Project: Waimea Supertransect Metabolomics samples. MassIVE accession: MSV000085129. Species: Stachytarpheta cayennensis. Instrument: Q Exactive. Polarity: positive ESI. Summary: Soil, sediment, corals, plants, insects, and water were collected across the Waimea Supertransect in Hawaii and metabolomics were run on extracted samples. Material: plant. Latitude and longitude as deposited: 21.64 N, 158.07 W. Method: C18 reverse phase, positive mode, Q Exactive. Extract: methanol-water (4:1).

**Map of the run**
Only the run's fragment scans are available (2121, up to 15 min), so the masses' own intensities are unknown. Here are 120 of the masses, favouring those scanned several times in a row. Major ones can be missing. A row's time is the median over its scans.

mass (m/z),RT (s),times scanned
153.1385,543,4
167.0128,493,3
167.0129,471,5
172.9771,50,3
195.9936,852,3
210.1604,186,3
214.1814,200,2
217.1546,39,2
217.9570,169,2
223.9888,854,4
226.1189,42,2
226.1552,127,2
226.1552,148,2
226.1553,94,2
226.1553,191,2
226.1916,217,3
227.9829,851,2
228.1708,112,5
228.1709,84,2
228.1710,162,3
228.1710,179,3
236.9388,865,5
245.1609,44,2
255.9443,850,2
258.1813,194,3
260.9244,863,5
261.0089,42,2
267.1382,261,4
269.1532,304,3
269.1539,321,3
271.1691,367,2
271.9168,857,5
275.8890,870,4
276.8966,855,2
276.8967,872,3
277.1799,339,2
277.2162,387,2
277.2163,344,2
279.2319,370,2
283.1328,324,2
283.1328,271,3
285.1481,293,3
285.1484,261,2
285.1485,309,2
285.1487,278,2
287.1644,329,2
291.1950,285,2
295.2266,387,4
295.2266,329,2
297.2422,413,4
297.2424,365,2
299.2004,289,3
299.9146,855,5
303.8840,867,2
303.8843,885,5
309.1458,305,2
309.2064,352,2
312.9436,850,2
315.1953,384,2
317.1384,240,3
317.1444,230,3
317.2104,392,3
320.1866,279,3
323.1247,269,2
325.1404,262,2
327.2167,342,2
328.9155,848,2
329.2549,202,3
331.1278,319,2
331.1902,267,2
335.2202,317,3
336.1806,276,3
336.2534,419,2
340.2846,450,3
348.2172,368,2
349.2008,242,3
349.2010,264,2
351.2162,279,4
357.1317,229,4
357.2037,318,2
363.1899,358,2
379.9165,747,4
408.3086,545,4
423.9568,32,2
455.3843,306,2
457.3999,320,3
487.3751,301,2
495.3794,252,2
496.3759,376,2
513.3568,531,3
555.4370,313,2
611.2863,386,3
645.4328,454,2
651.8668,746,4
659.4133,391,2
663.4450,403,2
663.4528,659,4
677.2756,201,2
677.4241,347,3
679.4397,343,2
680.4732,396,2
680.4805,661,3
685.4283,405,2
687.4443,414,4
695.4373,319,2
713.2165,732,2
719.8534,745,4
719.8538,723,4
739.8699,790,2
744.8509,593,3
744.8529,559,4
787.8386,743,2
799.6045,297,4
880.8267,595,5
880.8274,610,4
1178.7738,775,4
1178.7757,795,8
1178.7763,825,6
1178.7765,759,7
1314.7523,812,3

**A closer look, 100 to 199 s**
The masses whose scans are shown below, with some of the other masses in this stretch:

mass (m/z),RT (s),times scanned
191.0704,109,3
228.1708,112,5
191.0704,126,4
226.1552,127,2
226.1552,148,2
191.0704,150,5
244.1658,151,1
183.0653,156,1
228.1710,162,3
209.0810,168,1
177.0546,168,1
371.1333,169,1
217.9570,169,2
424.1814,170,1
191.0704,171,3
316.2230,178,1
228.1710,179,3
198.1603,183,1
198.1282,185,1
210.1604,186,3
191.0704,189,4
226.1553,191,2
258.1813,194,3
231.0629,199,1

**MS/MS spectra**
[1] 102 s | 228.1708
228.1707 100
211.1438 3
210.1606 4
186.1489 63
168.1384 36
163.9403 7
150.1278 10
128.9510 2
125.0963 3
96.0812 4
Best ion formula, uncertain: C11H22N3O2+. Confidence 0.69.
Peaks:
- 96.0812 C6H10N+ loss of C5H12N2O2
- 125.0963 C8H13O+ loss of C3H9N3O
- 150.1278 C10H16N+ loss of CH6N2O2
- 168.1384 C10H18NO+ loss of CH4N2O
- 186.1489 C10H20NO2+ loss of CH2N2
- 210.1606 C11H20N3O+ loss of H2O
- 211.1438 C11H19N2O2+ loss of NH3
- 228.1707 C11H22N3O2+ (precursor)

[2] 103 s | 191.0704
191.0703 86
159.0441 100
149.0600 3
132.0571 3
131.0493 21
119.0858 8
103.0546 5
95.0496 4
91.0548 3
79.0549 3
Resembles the [M+H-H2O]+ spectrum of Sinapyl alcohol (COc1cc(C=CCO)cc(OC)c1O, m/z 193.0859); the precursor differs by -H2. Ion formula C11H11O3+. The link is tentative.
Peaks:
- 79.0549 C6H7+ loss of C5H4O3
- 91.0548 C7H7+ loss of C4H4O3
- 95.0496 C6H7O+ loss of C5H4O2
- 103.0546 C8H7+ loss of C3H4O3
- 119.0858 C9H11+ loss of C2O3
- 131.0493 C9H7O+ loss of C2H4O2
- 149.0600 C9H9O2+ loss of C2H2O
- 159.0441 C10H7O2+ loss of CH4O
- 191.0703 C11H11O3+ (precursor)

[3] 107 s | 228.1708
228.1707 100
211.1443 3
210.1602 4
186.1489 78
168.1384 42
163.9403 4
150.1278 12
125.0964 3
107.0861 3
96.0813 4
Best ion formula, uncertain: C11H22N3O2+. Confidence 0.69.
Peaks:
- 96.0813 C6H10N+ loss of C5H12N2O2
- 125.0964 C8H13O+ loss of C3H9N3O
- 150.1278 C10H16N+ loss of CH6N2O2
- 168.1384 C10H18NO+ loss of CH4N2O
- 186.1489 C10H20NO2+ loss of CH2N2
- 210.1602 C11H20N3O+ loss of H2O
- 228.1707 C11H22N3O2+ (precursor)

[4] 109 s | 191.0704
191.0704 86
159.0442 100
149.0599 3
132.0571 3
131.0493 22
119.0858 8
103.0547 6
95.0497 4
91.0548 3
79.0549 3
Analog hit: Sinapyl alcohol | COc1cc(C=CCO)cc(OC)c1O | [M+H-H2O]+ | delta -2.0157 | -H2. Ion formula C11H11O3+. The scaffold is a hypothesis.
Peaks:
- 79.0549 C6H7+ loss of C5H4O3
- 91.0548 C7H7+ loss of C4H4O3
- 95.0497 C6H7O+ loss of C5H4O2
- 103.0547 C8H7+ loss of C3H4O3
- 119.0858 C9H11+ loss of C2O3
- 131.0493 C9H7O+ loss of C2H4O2
- 149.0599 C9H9O2+ loss of C2H2O
- 159.0442 C10H7O2+ loss of CH4O
- 191.0704 C11H11O3+ (precursor)

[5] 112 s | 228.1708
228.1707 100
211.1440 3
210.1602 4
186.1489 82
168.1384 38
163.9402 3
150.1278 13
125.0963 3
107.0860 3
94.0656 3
Best ion formula, uncertain: C11H22N3O2+. Confidence 0.69.
Peaks:
- 150.1278 C10H16N+ loss of CH6N2O2
- 168.1384 C10H18NO+ loss of CH4N2O
- 186.1489 C10H20NO2+ loss of CH2N2
- 210.1602 C11H20N3O+ loss of H2O
- 228.1707 C11H22N3O2+ (precursor)

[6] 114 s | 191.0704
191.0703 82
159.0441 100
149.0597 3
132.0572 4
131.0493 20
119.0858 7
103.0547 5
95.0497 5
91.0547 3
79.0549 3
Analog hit: Sinapyl alcohol | COc1cc(C=CCO)cc(OC)c1O | [M+H-H2O]+ | delta -2.0157 | -H2. That gives C11H11O3+. The scaffold is a hypothesis.
Peaks:
- 79.0549 C6H7+ loss of C5H4O3
- 91.0547 C7H7+ loss of C4H4O3
- 95.0497 C6H7O+ loss of C5H4O2
- 103.0547 C8H7+ loss of C3H4O3
- 119.0858 C9H11+ loss of C2O3
- 131.0493 C9H7O+ loss of C2H4O2
- 149.0597 C9H9O2+ loss of C2H2O
- 159.0441 C10H7O2+ loss of CH4O
- 191.0703 C11H11O3+ (precursor)

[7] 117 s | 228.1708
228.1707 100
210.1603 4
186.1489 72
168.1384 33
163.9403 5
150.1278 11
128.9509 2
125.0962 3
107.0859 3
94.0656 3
Best ion formula, uncertain: C11H22N3O2+. Confidence 0.69.
Peaks:
- 94.0656 C6H8N+ loss of C5H14N2O2
- 150.1278 C10H16N+ loss of CH6N2O2
- 168.1384 C10H18NO+ loss of CH4N2O
- 186.1489 C10H20NO2+ loss of CH2N2
- 210.1603 C11H20N3O+ loss of H2O
- 228.1707 C11H22N3O2+ (precursor)

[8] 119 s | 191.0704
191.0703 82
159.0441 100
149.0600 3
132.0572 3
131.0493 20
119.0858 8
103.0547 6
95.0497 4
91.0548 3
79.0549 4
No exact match. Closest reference: Sinapyl alcohol, COc1cc(C=CCO)cc(OC)c1O ([M+H-H2O]+ 193.0859), shifted by -2.0157 (-H2). Ion formula C11H11O3+. The scaffold is a hypothesis.
Peaks:
- 79.0549 C6H7+ loss of C5H4O3
- 91.0548 C7H7+ loss of C4H4O3
- 95.0497 C6H7O+ loss of C5H4O2
- 103.0547 C8H7+ loss of C3H4O3
- 119.0858 C9H11+ loss of C2O3
- 131.0493 C9H7O+ loss of C2H4O2
- 149.0600 C9H9O2+ loss of C2H2O
- 159.0441 C10H7O2+ loss of CH4O
- 191.0703 C11H11O3+ (precursor)

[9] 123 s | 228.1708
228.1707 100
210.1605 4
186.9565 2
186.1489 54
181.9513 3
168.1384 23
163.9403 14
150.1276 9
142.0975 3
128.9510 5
Best ion formula, uncertain: C11H22N3O2+. Confidence 0.69.
Peaks:
- 142.0975 C6H12N3O+ loss of C5H10O
- 150.1276 C10H16N+ loss of CH6N2O2
- 168.1384 C10H18NO+ loss of CH4N2O
- 186.1489 C10H20NO2+ loss of CH2N2
- 210.1605 C11H20N3O+ loss of H2O
- 228.1707 C11H22N3O2+ (precursor)

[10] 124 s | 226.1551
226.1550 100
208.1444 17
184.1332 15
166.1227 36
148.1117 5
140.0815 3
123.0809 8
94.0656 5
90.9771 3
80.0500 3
C11H20N3O2+; most likely C11H19N3O2 as [M+H]+. No structure assigned. Confidence 0.81.
Peaks:
- 80.0500 C5H6N+ loss of C6H14N2O2
- 94.0656 C6H8N+ loss of C5H12N2O2
- 123.0809 C8H11O+ loss of C3H9N3O
- 140.0815 C6H10N3O+ loss of C5H10O
- 148.1117 C10H14N+ loss of CH6N2O2
- 166.1227 C10H16NO+ loss of CH4N2O
- 184.1332 C10H18NO2+ loss of CH2N2
- 208.1444 C11H18N3O+ loss of H2O
- 226.1550 C11H20N3O2+ (precursor)

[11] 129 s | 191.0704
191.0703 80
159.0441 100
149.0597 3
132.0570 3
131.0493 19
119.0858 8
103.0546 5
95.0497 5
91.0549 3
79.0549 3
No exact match. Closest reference: Sinapyl alcohol, COc1cc(C=CCO)cc(OC)c1O ([M+H-H2O]+ 193.0859), shifted by -2.0157 (-H2). That gives C11H11O3+. The scaffold is a hypothesis.
Peaks:
- 79.0549 C6H7+ loss of C5H4O3
- 91.0549 C7H7+ loss of C4H4O3
- 95.0497 C6H7O+ loss of C5H4O2
- 103.0546 C8H7+ loss of C3H4O3
- 119.0858 C9H11+ loss of C2O3
- 131.0493 C9H7O+ loss of C2H4O2
- 149.0597 C9H9O2+ loss of C2H2O
- 159.0441 C10H7O2+ loss of CH4O
- 191.0703 C11H11O3+ (precursor)

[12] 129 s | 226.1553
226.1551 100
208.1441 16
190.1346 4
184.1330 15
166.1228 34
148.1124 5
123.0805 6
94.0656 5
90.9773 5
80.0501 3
C11H20N3O2+; most likely C11H19N3O2 as [M+H]+. No structure assigned. Confidence 0.81.
Peaks:
- 80.0501 C5H6N+ loss of C6H14N2O2
- 94.0656 C6H8N+ loss of C5H12N2O2
- 123.0805 C8H11O+ loss of C3H9N3O
- 148.1124 C10H14N+ loss of CH6N2O2
- 166.1228 C10H16NO+ loss of CH4N2O
- 184.1330 C10H18NO2+ loss of CH2N2
- 190.1346 C11H16N3+ loss of 2 H2O
- 208.1441 C11H18N3O+ loss of H2O
- 226.1551 C11H20N3O2+ (precursor)

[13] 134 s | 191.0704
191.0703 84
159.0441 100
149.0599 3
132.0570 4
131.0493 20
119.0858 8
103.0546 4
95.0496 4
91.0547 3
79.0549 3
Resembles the [M+H-H2O]+ spectrum of Sinapyl alcohol (COc1cc(C=CCO)cc(OC)c1O, m/z 193.0859); the precursor differs by -H2. That gives C11H11O3+. Treat the relationship as a lead only.
Peaks:
- 79.0549 C6H7+ loss of C5H4O3
- 91.0547 C7H7+ loss of C4H4O3
- 95.0496 C6H7O+ loss of C5H4O2
- 103.0546 C8H7+ loss of C3H4O3
- 119.0858 C9H11+ loss of C2O3
- 131.0493 C9H7O+ loss of C2H4O2
- 149.0599 C9H9O2+ loss of C2H2O
- 159.0441 C10H7O2+ loss of CH4O
- 191.0703 C11H11O3+ (precursor)

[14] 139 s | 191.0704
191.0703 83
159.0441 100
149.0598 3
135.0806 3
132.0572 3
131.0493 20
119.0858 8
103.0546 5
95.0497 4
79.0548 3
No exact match. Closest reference: Sinapyl alcohol, COc1cc(C=CCO)cc(OC)c1O ([M+H-H2O]+ 193.0859), shifted by -2.0157 (-H2). That gives C11H11O3+. Treat the relationship as a lead only.
Peaks:
- 79.0548 C6H7+ loss of C5H4O3
- 95.0497 C6H7O+ loss of C5H4O2
- 103.0546 C8H7+ loss of C3H4O3
- 119.0858 C9H11+ loss of C2O3
- 131.0493 C9H7O+ loss of C2H4O2
- 135.0806 C9H11O+ loss of C2O2
- 149.0598 C9H9O2+ loss of C2H2O
- 159.0441 C10H7O2+ loss of CH4O
- 191.0703 C11H11O3+ (precursor)

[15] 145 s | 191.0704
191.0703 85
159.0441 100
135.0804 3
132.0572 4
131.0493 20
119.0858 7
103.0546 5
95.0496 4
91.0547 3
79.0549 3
Level 3: related to the [M+H-H2O]+ ion of Sinapyl alcohol, COc1cc(C=CCO)cc(OC)c1O, with -H2 (-2.0157 Da). That gives C11H11O3+. Treat the relationship as a lead only.
Peaks:
- 79.0549 C6H7+ loss of C5H4O3
- 91.0547 C7H7+ loss of C4H4O3
- 95.0496 C6H7O+ loss of C5H4O2
- 103.0546 C8H7+ loss of C3H4O3
- 119.0858 C9H11+ loss of C2O3
- 131.0493 C9H7O+ loss of C2H4O2
- 135.0804 C9H11O+ loss of C2O2
- 159.0441 C10H7O2+ loss of CH4O
- 191.0703 C11H11O3+ (precursor)

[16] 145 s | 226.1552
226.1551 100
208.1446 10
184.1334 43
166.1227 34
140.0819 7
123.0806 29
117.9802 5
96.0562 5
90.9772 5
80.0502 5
The ion is C11H20N3O2+. Confidence 0.99.
Peaks:
- 80.0502 C5H6N+ loss of C6H14N2O2
- 96.0562 C4H6N3+ loss of C7H14O2
- 123.0806 C8H11O+ loss of C3H9N3O
- 140.0819 C6H10N3O+ loss of C5H10O
- 166.1227 C10H16NO+ loss of CH4N2O
- 184.1334 C10H18NO2+ loss of CH2N2
- 208.1446 C11H18N3O+ loss of H2O
- 226.1551 C11H20N3O2+ (precursor)

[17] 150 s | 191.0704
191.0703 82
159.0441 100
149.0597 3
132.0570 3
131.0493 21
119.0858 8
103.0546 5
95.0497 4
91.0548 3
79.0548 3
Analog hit: Sinapyl alcohol | COc1cc(C=CCO)cc(OC)c1O | [M+H-H2O]+ | delta -2.0157 | -H2. That gives C11H11O3+. The formula is firmer than the structure.
Peaks:
- 79.0548 C6H7+ loss of C5H4O3
- 91.0548 C7H7+ loss of C4H4O3
- 95.0497 C6H7O+ loss of C5H4O2
- 103.0546 C8H7+ loss of C3H4O3
- 119.0858 C9H11+ loss of C2O3
- 131.0493 C9H7O+ loss of C2H4O2
- 149.0597 C9H9O2+ loss of C2H2O
- 159.0441 C10H7O2+ loss of CH4O
- 191.0703 C11H11O3+ (precursor)

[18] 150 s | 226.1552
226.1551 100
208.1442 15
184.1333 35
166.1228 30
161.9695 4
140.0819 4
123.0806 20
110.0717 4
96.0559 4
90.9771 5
The ion is C11H20N3O2+. Confidence 0.99.
Peaks:
- 96.0559 C4H6N3+ loss of C7H14O2
- 110.0717 C5H8N3+ loss of C6H12O2
- 123.0806 C8H11O+ loss of C3H9N3O
- 140.0819 C6H10N3O+ loss of C5H10O
- 166.1228 C10H16NO+ loss of CH4N2O
- 184.1333 C10H18NO2+ loss of CH2N2
- 208.1442 C11H18N3O+ loss of H2O
- 226.1551 C11H20N3O2+ (precursor)

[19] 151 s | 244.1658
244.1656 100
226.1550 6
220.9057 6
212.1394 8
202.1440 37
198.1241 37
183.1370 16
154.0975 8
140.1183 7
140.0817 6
The ion is C11H22N3O3+. Another ion of the same compound would help confirm this. Confidence 0.94.
Peaks:
- 140.0817 C6H10N3O+ loss of C5H12O2
- 140.1183 C7H14N3+ loss of C4H8O3
- 154.0975 C7H12N3O+ loss of C4H10O2
- 198.1241 C9H16N3O2+ loss of C2H6O
- 202.1440 C10H20NO3+ loss of CH2N2
- 212.1394 C10H18N3O2+ loss of CH4O
- 226.1550 C11H20N3O2+ loss of H2O
- 244.1656 C11H22N3O3+ (precursor)

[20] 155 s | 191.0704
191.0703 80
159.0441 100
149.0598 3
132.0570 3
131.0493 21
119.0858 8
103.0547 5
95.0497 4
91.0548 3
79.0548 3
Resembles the [M+H-H2O]+ spectrum of Sinapyl alcohol (COc1cc(C=CCO)cc(OC)c1O, m/z 193.0859); the precursor differs by -H2. That gives C11H11O3+. The link is tentative.
Peaks:
- 79.0548 C6H7+ loss of C5H4O3
- 91.0548 C7H7+ loss of C4H4O3
- 95.0497 C6H7O+ loss of C5H4O2
- 103.0547 C8H7+ loss of C3H4O3
- 119.0858 C9H11+ loss of C2O3
- 131.0493 C9H7O+ loss of C2H4O2
- 149.0598 C9H9O2+ loss of C2H2O
- 159.0441 C10H7O2+ loss of CH4O
- 191.0703 C11H11O3+ (precursor)

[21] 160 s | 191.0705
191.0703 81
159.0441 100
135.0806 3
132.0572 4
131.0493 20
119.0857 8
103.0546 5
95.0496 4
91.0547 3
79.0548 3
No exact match. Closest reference: Sinapyl alcohol, COc1cc(C=CCO)cc(OC)c1O ([M+H-H2O]+ 193.0859), shifted by -2.0157 (-H2). That gives C11H11O3+. The link is tentative.
Peaks:
- 79.0548 C6H7+ loss of C5H4O3
- 91.0547 C7H7+ loss of C4H4O3
- 95.0496 C6H7O+ loss of C5H4O2
- 103.0546 C8H7+ loss of C3H4O3
- 119.0857 C9H11+ loss of C2O3
- 131.0493 C9H7O+ loss of C2H4O2
- 135.0806 C9H11O+ loss of C2O2
- 159.0441 C10H7O2+ loss of CH4O
- 191.0703 C11H11O3+ (precursor)

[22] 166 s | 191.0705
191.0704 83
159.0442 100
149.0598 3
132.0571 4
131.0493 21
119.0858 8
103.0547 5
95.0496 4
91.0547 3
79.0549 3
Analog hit: Sinapyl alcohol | COc1cc(C=CCO)cc(OC)c1O | [M+H-H2O]+ | delta -2.0157 | -H2. Ion formula C11H11O3+. The formula is firmer than the structure.
Peaks:
- 79.0549 C6H7+ loss of C5H4O3
- 91.0547 C7H7+ loss of C4H4O3
- 95.0496 C6H7O+ loss of C5H4O2
- 103.0547 C8H7+ loss of C3H4O3
- 119.0858 C9H11+ loss of C2O3
- 131.0493 C9H7O+ loss of C2H4O2
- 149.0598 C9H9O2+ loss of C2H2O
- 159.0442 C10H7O2+ loss of CH4O
- 191.0704 C11H11O3+ (precursor)

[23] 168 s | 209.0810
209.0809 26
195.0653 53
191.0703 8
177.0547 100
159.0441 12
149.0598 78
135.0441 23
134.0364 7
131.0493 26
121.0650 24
The ion is C11H13O4+. May be an in-source fragment. Confidence 1.00.
Peaks:
- 121.0650 C8H9O+ loss of C3H4O3
- 131.0493 C9H7O+ loss of C2H6O3
- 135.0441 C8H7O2+ loss of C3H6O2
- 149.0598 C9H9O2+ loss of C2H4O2
- 159.0441 C10H7O2+
- 177.0547 C10H9O3+ loss of CH4O
- 191.0703 C11H11O3+ loss of H2O
- 195.0653 C10H11O4+ loss of CH2
- 209.0809 C11H13O4+ (precursor)

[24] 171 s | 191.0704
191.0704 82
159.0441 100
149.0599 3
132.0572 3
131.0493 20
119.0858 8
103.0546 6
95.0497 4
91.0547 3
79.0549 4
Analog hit: Sinapyl alcohol | COc1cc(C=CCO)cc(OC)c1O | [M+H-H2O]+ | delta -2.0157 | -H2. That gives C11H11O3+. The formula is firmer than the structure.
Peaks:
- 79.0549 C6H7+ loss of C5H4O3
- 91.0547 C7H7+ loss of C4H4O3
- 95.0497 C6H7O+ loss of C5H4O2
- 103.0546 C8H7+ loss of C3H4O3
- 119.0858 C9H11+ loss of C2O3
- 131.0493 C9H7O+ loss of C2H4O2
- 149.0599 C9H9O2+ loss of C2H2O
- 159.0441 C10H7O2+ loss of CH4O
- 191.0704 C11H11O3+ (precursor)

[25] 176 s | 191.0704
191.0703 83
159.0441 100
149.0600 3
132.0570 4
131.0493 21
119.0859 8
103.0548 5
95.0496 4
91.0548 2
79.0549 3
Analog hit: Sinapyl alcohol | COc1cc(C=CCO)cc(OC)c1O | [M+H-H2O]+ | delta -2.0157 | -H2. That gives C11H11O3+. The link is tentative.
Peaks:
- 79.0549 C6H7+ loss of C5H4O3
- 91.0548 C7H7+ loss of C4H4O3
- 95.0496 C6H7O+ loss of C5H4O2
- 103.0548 C8H7+ loss of C3H4O3
- 119.0859 C9H11+ loss of C2O3
- 131.0493 C9H7O+ loss of C2H4O2
- 149.0600 C9H9O2+ loss of C2H2O
- 159.0441 C10H7O2+ loss of CH4O
- 191.0703 C11H11O3+ (precursor)

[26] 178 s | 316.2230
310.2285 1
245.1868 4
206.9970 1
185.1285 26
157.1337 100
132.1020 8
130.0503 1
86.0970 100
C15H30N3O4+; most likely C15H29N3O4 as [M+H]+. No structure assigned. Confidence 0.99.
Peaks:
- 86.0970 C5H12N+
- 132.1020 C6H14NO2+ loss of C9H16N2O2
- 157.1337 C8H17N2O+ loss of C7H13NO3
- 185.1285 C9H17N2O2+ loss of C6H13NO2
- 245.1868 C12H25N2O3+ loss of C3H5NO
Possible structures for C15H29N3O4 [M+H]+ (probability):
- 8% Ala-Ile-Ile, CCC(C)C(NC(=O)C(NC(=O)C(C)N)C(C)CC)C(=O)O
- 6% Ala-Ile-Leu, CCC(C)C(NC(=O)C(C)N)C(=O)NC(CC(C)C)C(=O)O
- 5% Ala-Leu-Ile, CCC(C)C(NC(=O)C(CC(C)C)NC(=O)C(C)N)C(=O)O
- 3% Ala-Leu-Leu, CC(C)CC(NC(=O)C(CC(C)C)NC(=O)C(C)N)C(=O)O
- 78% none of these

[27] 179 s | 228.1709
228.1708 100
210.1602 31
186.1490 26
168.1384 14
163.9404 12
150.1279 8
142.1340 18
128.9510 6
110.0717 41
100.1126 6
The ion is C11H22N3O2+. Another ion of the same compound would help confirm this. Confidence 0.95.
Peaks:
- 100.1126 C6H14N+ loss of C5H8N2O2
- 110.0717 C5H8N3+ loss of C6H14O2
- 142.1340 C7H16N3+ loss of C4H6O2
- 150.1279 C10H16N+ loss of CH6N2O2
- 168.1384 C10H18NO+ loss of CH4N2O
- 186.1490 C10H20NO2+ loss of CH2N2
- 210.1602 C11H20N3O+ loss of H2O
- 228.1708 C11H22N3O2+ (precursor)

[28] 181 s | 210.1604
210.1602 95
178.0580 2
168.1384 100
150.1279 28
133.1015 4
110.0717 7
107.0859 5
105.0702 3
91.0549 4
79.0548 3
The ion is C11H20N3O+. Confidence 0.98.
Peaks:
- 91.0549 C7H7+ loss of C4H13N3O
- 107.0859 C8H11+ loss of C3H9N3O
- 110.0717 C5H8N3+ loss of C6H12O
- 150.1279 C10H16N+ loss of CH4N2O
- 168.1384 C10H18NO+ loss of CH2N2
- 210.1602 C11H20N3O+ (precursor)

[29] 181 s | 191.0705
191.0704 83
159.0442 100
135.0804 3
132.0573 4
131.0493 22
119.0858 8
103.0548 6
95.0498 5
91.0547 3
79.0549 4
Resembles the [M+H-H2O]+ spectrum of Sinapyl alcohol (COc1cc(C=CCO)cc(OC)c1O, m/z 193.0859); the precursor differs by -H2. That gives C11H11O3+. Treat the relationship as a lead only.
Peaks:
- 79.0549 C6H7+ loss of C5H4O3
- 91.0547 C7H7+ loss of C4H4O3
- 95.0498 C6H7O+ loss of C5H4O2
- 103.0548 C8H7+ loss of C3H4O3
- 119.0858 C9H11+ loss of C2O3
- 131.0493 C9H7O+ loss of C2H4O2
- 135.0804 C9H11O+ loss of C2O2
- 159.0442 C10H7O2+ loss of CH4O
- 191.0704 C11H11O3+ (precursor)

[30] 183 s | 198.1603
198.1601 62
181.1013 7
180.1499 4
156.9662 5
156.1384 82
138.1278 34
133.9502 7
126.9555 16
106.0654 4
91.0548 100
Best ion formula, uncertain: C10H20N3O+. Confidence 0.69.
Peaks:
- 91.0548 C7H7+
- 106.0654 C7H8N+
- 138.1278 C9H16N+ loss of CH4N2O
- 156.1384 C9H18NO+ loss of CH2N2
- 180.1499 C10H18N3+ loss of H2O
- 198.1601 C10H20N3O+ (precursor)
Possible structures for C10H19N3O [M+H]+ (probability):
- 10% N=C(N)N1CC2CCCCC2(CO)C1
- 5% 4-(hydroxymethyl)-2-azaspiro[4.4]nonane-2-carboximidamide, N=C(N)N1CC(CO)C2(CCCC2)C1
- 3% COCC12CCCC1CN(C(=N)N)C2
- 82% none of these

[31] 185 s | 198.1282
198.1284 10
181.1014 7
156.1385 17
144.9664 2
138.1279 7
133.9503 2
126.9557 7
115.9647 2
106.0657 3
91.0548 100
The ion is C14H16N+. Confidence 1.00.
Peaks:
- 91.0548 C7H7+ loss of C7H9N
- 181.1014 C14H13+ loss of NH3
- 198.1284 C14H16N+ (precursor)

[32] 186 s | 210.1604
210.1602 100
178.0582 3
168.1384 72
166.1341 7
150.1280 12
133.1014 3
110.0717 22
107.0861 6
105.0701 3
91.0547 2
The ion is C11H20N3O+. Confidence 0.98.
Peaks:
- 107.0861 C8H11+ loss of C3H9N3O
- 110.0717 C5H8N3+ loss of C6H12O
- 133.1014 C10H13+ loss of CH7N3O
- 150.1280 C10H16N+ loss of CH4N2O
- 166.1341 C9H16N3+ loss of C2H4O
- 168.1384 C10H18NO+ loss of CH2N2
- 210.1602 C11H20N3O+ (precursor)

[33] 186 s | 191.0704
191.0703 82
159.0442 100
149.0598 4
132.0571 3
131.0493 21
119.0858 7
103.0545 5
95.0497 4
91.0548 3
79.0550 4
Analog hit: Sinapyl alcohol | COc1cc(C=CCO)cc(OC)c1O | [M+H-H2O]+ | delta -2.0157 | -H2. That gives C11H11O3+. The formula is firmer than the structure.
Peaks:
- 79.0550 C6H7+ loss of C5H4O3
- 91.0548 C7H7+ loss of C4H4O3
- 95.0497 C6H7O+ loss of C5H4O2
- 103.0545 C8H7+ loss of C3H4O3
- 119.0858 C9H11+ loss of C2O3
- 131.0493 C9H7O+ loss of C2H4O2
- 149.0598 C9H9O2+ loss of C2H2O
- 159.0442 C10H7O2+ loss of CH4O
- 191.0703 C11H11O3+ (precursor)

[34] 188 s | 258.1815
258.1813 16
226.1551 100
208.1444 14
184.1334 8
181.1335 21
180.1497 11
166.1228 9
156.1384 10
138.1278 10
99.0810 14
C12H24N3O3+; most likely C12H23N3O3 as [M+H]+. No structure assigned. Confidence 0.75.
Peaks:
- 99.0810 C6H11O+ loss of C6H13N3O2
- 138.1278 C9H16N+ loss of C3H8N2O3
- 156.1384 C9H18NO+ loss of C3H6N2O2
- 166.1228 C10H16NO+ loss of C2H8N2O2
- 180.1497 C10H18N3+ loss of C2H6O3
- 181.1335 C10H17N2O+ loss of C2H7NO2
- 184.1334 C10H18NO2+ loss of C2H6N2O
- 208.1444 C11H18N3O+
- 226.1551 C11H20N3O2+ loss of CH4O
- 258.1813 C12H24N3O3+ (precursor)

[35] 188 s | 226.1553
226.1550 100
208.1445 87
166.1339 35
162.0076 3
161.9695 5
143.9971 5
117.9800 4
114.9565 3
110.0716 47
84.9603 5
C11H20N3O2+; most likely C11H19N3O2 as [M+H]+. No structure assigned. Confidence 0.95.
Peaks:
- 110.0716 C5H8N3+ loss of C6H12O2
- 166.1339 C9H16N3+ loss of C2H4O2
- 208.1445 C11H18N3O+ loss of H2O
- 226.1550 C11H20N3O2+ (precursor)

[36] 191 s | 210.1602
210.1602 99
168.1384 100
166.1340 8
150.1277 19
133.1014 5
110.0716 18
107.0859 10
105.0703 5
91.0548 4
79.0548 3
C11H20N3O+; most likely C11H19N3O as [M+H]+. No structure assigned. Confidence 0.89.
Peaks:
- 105.0703 C8H9+ loss of C3H11N3O
- 107.0859 C8H11+ loss of C3H9N3O
- 110.0716 C5H8N3+ loss of C6H12O
- 133.1014 C10H13+ loss of CH7N3O
- 150.1277 C10H16N+ loss of CH4N2O
- 166.1340 C9H16N3+ loss of C2H4O
- 168.1384 C10H18NO+ loss of CH2N2
- 210.1602 C11H20N3O+ (precursor)

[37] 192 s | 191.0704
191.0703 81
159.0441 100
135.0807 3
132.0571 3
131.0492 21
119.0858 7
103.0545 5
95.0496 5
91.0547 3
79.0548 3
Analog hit: Sinapyl alcohol | COc1cc(C=CCO)cc(OC)c1O | [M+H-H2O]+ | delta -2.0157 | -H2. That gives C11H11O3+. The scaffold is a hypothesis.
Peaks:
- 79.0548 C6H7+ loss of C5H4O3
- 91.0547 C7H7+ loss of C4H4O3
- 95.0496 C6H7O+ loss of C5H4O2
- 103.0545 C8H7+ loss of C3H4O3
- 119.0858 C9H11+ loss of C2O3
- 131.0492 C9H7O+ loss of C2H4O2
- 135.0807 C9H11O+ loss of C2O2
- 159.0441 C10H7O2+ loss of CH4O
- 191.0703 C11H11O3+ (precursor)

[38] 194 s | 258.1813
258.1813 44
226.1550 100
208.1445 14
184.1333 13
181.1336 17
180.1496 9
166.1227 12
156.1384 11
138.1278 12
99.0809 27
C12H24N3O3+; most likely C12H23N3O3 as [M+H]+. No structure assigned. Confidence 0.75.
Peaks:
- 99.0809 C6H11O+ loss of C6H13N3O2
- 138.1278 C9H16N+ loss of C3H8N2O3
- 156.1384 C9H18NO+ loss of C3H6N2O2
- 166.1227 C10H16NO+ loss of C2H8N2O2
- 180.1496 C10H18N3+ loss of C2H6O3
- 181.1336 C10H17N2O+ loss of C2H7NO2
- 184.1333 C10H18NO2+ loss of C2H6N2O
- 208.1445 C11H18N3O+
- 226.1550 C11H20N3O2+ loss of CH4O
- 258.1813 C12H24N3O3+ (precursor)

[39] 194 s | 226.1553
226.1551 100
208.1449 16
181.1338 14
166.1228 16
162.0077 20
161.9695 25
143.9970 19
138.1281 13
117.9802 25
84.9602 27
The ion is C11H20N3O2+. This scan alone may not settle the call.

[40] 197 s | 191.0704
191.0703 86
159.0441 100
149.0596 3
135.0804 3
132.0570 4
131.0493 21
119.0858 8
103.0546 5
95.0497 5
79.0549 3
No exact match. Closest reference: Sinapyl alcohol, COc1cc(C=CCO)cc(OC)c1O ([M+H-H2O]+ 193.0859), shifted by -2.0157 (-H2). That gives C11H11O3+. The formula is firmer than the structure.
Peaks:
- 79.0549 C6H7+ loss of C5H4O3
- 95.0497 C6H7O+ loss of C5H4O2
- 103.0546 C8H7+ loss of C3H4O3
- 119.0858 C9H11+ loss of C2O3
- 131.0493 C9H7O+ loss of C2H4O2
- 135.0804 C9H11O+ loss of C2O2
- 149.0596 C9H9O2+ loss of C2H2O
- 159.0441 C10H7O2+ loss of CH4O
- 191.0703 C11H11O3+ (precursor)

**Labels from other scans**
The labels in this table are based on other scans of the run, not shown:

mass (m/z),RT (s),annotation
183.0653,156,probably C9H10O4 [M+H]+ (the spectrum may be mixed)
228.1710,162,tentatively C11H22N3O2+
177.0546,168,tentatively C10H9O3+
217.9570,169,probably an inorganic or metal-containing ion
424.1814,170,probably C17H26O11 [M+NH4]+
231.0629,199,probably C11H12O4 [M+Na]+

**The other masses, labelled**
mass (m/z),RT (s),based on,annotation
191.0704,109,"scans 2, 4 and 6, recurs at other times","C11H11O3+ (perhaps background, or a peak's tail)"
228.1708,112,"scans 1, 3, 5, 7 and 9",tentatively C11H22N3O2+
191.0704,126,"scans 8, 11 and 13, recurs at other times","C11H11O3+ (perhaps background, or a peak's tail)"
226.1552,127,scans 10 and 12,probably C11H19N3O2 [M+H]+
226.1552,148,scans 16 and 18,C11H20N3O2+
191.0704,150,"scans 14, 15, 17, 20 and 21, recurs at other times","C11H11O3+ (perhaps background, or a peak's tail)"
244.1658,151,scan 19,probably C11H22N3O3+
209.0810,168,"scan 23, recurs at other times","C11H13O4+ (perhaps background, or a peak's tail)"
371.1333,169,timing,probably [M+H-2H2O]+ of the molecule that gives 424.1814 (C17H26O11)
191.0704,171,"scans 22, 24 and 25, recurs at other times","C11H11O3+ (perhaps background, or a peak's tail)"
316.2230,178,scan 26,probably C15H29N3O4 [M+H]+
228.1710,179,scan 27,probably C11H22N3O2+
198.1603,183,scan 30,tentatively C10H20N3O+
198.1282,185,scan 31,C14H16N+
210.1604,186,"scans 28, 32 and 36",probably C11H19N3O [M+H]+
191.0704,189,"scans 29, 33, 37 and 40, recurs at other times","C11H11O3+ (perhaps background, or a peak's tail)"
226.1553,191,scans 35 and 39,probably C11H19N3O2 [M+H]+
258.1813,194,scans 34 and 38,probably C12H23N3O3 [M+H]+

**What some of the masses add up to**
- At 170 s, 2 masses probably come from one molecule, C17H26O11: 424.1814 [M+NH4]+ and 371.1333 [M+H-2H2O]+.